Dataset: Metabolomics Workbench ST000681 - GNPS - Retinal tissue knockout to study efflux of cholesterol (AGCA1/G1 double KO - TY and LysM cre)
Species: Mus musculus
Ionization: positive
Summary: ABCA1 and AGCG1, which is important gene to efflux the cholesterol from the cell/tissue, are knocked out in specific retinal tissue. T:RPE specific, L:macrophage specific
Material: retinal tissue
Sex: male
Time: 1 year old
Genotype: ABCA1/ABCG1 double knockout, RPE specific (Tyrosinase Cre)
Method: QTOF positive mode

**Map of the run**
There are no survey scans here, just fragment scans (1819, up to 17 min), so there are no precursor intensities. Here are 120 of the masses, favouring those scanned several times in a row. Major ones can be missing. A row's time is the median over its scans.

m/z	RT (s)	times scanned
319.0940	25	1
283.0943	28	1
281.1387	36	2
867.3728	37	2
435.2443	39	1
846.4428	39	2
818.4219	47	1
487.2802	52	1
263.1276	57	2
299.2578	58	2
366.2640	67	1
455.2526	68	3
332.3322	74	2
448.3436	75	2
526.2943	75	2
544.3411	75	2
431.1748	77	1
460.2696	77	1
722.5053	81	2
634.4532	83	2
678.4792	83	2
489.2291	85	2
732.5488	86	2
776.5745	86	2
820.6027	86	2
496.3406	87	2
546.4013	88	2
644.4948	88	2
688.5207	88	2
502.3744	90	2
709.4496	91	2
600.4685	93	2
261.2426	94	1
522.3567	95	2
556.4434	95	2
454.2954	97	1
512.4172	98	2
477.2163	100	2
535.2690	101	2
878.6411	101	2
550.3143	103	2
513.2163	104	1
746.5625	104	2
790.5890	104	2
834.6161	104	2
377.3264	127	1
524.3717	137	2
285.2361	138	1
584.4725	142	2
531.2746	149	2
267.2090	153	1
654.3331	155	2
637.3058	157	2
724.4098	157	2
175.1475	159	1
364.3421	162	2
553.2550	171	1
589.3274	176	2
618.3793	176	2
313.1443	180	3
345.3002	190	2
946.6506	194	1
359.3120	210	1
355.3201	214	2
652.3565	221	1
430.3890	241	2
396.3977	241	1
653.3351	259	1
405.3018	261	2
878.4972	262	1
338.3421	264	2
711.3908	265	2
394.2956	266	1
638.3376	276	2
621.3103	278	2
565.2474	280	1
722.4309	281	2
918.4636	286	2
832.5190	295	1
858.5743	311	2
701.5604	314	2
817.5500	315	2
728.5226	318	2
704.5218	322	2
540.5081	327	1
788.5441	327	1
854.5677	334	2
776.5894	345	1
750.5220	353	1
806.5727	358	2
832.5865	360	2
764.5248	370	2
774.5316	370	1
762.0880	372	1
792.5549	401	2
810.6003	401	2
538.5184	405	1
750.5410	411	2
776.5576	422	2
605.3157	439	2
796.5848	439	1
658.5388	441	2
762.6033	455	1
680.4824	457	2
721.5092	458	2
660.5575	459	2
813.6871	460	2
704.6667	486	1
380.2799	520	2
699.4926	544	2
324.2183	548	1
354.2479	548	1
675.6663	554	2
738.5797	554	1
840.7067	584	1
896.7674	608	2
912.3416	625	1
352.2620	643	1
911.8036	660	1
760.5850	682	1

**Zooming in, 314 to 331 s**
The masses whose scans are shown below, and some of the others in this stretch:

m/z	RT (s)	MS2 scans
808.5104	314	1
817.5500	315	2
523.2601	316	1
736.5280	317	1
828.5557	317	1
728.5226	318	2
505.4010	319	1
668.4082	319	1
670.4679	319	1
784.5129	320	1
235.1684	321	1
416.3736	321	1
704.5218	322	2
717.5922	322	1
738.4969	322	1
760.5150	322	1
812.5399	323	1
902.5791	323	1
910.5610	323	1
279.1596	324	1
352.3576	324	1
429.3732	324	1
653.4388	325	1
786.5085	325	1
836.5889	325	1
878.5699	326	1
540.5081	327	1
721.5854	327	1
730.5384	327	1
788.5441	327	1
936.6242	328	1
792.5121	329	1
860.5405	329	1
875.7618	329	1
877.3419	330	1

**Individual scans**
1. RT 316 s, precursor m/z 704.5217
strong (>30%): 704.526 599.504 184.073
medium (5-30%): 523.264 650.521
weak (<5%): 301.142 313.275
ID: Fragments are those of a phosphatidylcholine. Mass fits PC 30:1, C38H74NO8P, as [M+H]+.
Fragment ions: 704.526 = C38H75NO8P+ precursor; 313.275 = C19H37O3+; 184.073 = C5H15NO4P+

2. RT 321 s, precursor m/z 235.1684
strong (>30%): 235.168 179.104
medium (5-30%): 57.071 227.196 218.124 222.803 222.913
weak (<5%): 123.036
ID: Ion formula probably C15H23O2+.

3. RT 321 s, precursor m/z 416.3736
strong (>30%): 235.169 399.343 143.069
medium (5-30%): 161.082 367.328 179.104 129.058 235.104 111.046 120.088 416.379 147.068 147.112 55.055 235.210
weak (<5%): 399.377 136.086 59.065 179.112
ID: Ion formula probably C24H50NO4+. This spectrum alone may not be enough to confirm it.

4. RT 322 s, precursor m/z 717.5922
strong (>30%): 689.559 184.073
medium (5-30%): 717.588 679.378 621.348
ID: sphingomyelin; SM 35:1;O2; C40H81N2O6P; [M+H]+. Only the total of carbons and double bonds is known.
Fragment ions: 717.588 = C40H82N2O6P+ precursor; 689.559 = C38H78N2O6P+ loss of C2H4; 184.073 = C5H15NO4P+

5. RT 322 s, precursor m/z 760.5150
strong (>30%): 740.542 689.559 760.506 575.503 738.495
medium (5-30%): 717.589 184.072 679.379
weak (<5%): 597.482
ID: PS 34:2, C40H74NO10P, [M+H]+; phosphatidylserine by its class-specific fragments. Sum composition; the individual chains are not resolved.
Fragment ions: 760.506 = C40H75NO10P+ precursor; 575.503 = C37H67O4+

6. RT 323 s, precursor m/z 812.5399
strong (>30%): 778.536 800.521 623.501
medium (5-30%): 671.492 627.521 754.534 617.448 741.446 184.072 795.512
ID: Ion formula probably C44H79NO10P+.

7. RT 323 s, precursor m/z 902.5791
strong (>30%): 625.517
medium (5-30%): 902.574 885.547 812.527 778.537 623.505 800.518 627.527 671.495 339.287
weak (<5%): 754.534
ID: Ion formula probably C47H85NO13P+. A better scan would help confirm this. Estimated probability 0.81.
Fragment ions: 902.574 = C47H85NO13P+ precursor; 885.547 = C47H82O13P+ loss of NH3; 339.287 = C21H39O3+

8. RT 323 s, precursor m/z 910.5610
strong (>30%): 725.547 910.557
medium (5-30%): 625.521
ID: phosphatidylserine; PS 46:11; C52H80NO10P; [M+H]+.

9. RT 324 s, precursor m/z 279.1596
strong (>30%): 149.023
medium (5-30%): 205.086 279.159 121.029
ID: Tentatively Dibutyl phthalate, CCCCOC(=O)c1ccccc1C(=O)OCCCC or a related isomer (C16H22O4, [M+H]+). Estimated probability 0.52.
Fragment ions: 279.159 = C16H23O4+ precursor; 205.086 = C12H13O3+ loss of C4H10O; 149.023 = C8H5O3+; 121.029 = C7H5O2+

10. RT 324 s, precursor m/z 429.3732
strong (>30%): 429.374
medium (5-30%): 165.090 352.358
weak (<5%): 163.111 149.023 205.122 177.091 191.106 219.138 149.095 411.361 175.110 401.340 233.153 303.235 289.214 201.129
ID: The ion is C29H49O2+. Estimated probability 0.99.
Fragment ions: 429.374 = C29H49O2+ precursor; 411.361 = C29H47O+ loss of H2O; 401.340 = C27H45O2+ loss of C2H4; 289.214 = C19H29O2+; 233.153 = C15H21O2+; 219.138 = C14H19O2+; 205.122 = C13H17O2+; 201.129 = C14H17O+; 191.106 = C12H15O2+; 177.091 = C11H13O2+; 175.110 = C12H15O+; 165.090 = C10H13O2+; 163.111 = C11H15O+; 149.095 = C10H13O+
Possible structures (probability): 0.12 Cc1c(C)c2c(c(C)c1O)C=CC(C)(CCCC(C)CCCC(C)CCCC(C)C)O2 as [M+H]+; 0.09 Tocopherylquinone, CC1=C(C)C(=O)C(CCC(C)(O)CCCC(C)CCCC(C)CCCC(C)C)=C(C)C1=O as [M+H-H2O]+; 0.04 Cc1c(C)c2c(c(C)c1O)CCC(C)(CCCC(C)CCCC(C)CCCC(C)(C)O)O2 as [M+H-H2O]+; 0.03 13-hydroxy-alpha-tocopherol, Cc1c(C)c2c(c(C)c1O)CCC(C)(CCCC(C)CCCC(C)CCCC(C)CO)O2 as [M+H-H2O]+; 0.72 something else

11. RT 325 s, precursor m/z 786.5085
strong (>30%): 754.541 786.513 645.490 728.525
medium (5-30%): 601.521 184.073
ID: Formula only (level 4): ion C45H73NO8P+; adduct uncertain.
Fragment ions: 786.513 = C45H73NO8P+ precursor; 645.490 = C43H65O4+; 601.521 = C39H69O4+; 184.073 = C5H15NO4P+

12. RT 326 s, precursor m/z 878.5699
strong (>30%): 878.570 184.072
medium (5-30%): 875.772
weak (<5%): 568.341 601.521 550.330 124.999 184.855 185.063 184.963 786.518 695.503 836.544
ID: Fragments are those of a phosphatidylcholine. Mass fits PC 44:12, C52H80NO8P, as [M+H]+. Sum composition; the individual chains are not resolved.
Fragment ions: 878.570 = C52H81NO8P+ precursor; 786.518 = C49H73NO5P+ loss of C3H8O3; 601.521 = C39H69O4+; 550.330 = C30H49NO6P+; 124.999 = C2H6O4P+

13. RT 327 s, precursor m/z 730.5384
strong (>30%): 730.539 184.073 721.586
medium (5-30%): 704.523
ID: PC 32:2, C40H76NO8P, [M+H]+; phosphatidylcholine by its class-specific fragments.
Fragment ions: 730.539 = C40H77NO8P+ precursor; 704.523 = C38H75NO8P+ loss of C2H2; 184.073 = C5H15NO4P+

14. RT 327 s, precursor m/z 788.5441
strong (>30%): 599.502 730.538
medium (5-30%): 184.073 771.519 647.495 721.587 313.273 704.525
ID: Ion formula probably C42H79NO10P+. Estimated probability 0.86.
Fragment ions: 771.519 = C42H76O10P+ loss of NH3; 730.538 = C40H77NO8P+ loss of C2H2O2; 704.525 = C38H75NO8P+ loss of C4H4O2; 599.502 = C39H67O4+; 313.273 = C19H37O3+; 184.073 = C5H15NO4P+

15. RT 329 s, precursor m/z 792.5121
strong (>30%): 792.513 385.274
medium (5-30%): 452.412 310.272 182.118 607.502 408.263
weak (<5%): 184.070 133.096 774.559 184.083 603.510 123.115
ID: Ion formula probably C44H75NO9P+. This ion alone may not settle the call. Estimated probability 0.55.
Fragment ions: 792.513 = C44H75NO9P+ precursor; 452.412 = C28H54NO3+; 310.272 = C19H36NO2+; 182.118 = C10H16NO2+

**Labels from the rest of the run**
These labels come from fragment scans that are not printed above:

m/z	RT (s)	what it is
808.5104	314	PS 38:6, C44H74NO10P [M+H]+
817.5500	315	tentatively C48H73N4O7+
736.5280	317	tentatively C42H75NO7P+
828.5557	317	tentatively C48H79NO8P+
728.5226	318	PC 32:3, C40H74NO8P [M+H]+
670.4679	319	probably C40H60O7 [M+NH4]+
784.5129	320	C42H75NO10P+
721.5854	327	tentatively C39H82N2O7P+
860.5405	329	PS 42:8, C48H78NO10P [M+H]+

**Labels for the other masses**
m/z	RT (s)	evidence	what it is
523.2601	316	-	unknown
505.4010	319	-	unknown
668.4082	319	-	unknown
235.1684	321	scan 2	tentatively C15H23O2+
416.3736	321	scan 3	tentatively C24H50NO4+
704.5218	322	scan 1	PC 30:1, C38H74NO8P [M+H]+
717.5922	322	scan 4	SM 35:1;O2, C40H81N2O6P [M+H]+
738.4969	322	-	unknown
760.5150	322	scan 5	PS 34:2, C40H74NO10P [M+H]+
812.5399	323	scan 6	tentatively C44H79NO10P+
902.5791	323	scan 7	tentatively C47H85NO13P+
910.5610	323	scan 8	PS 46:11, C52H80NO10P [M+H]+
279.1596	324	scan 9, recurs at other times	tentatively Dibutyl phthalate or an isomer, C16H22O4 [M+H]+, usually a lab contaminant (perhaps background, or a peak's tail)
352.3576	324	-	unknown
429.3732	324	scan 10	C29H49O2+
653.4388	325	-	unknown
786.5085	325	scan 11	C45H73NO8P+
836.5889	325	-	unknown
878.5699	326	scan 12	PC 44:12, C52H80NO8P [M+H]+
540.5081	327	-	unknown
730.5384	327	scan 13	PC 32:2, C40H76NO8P [M+H]+
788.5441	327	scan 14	tentatively C42H79NO10P+
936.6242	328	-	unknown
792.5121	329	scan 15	tentatively C44H75NO9P+
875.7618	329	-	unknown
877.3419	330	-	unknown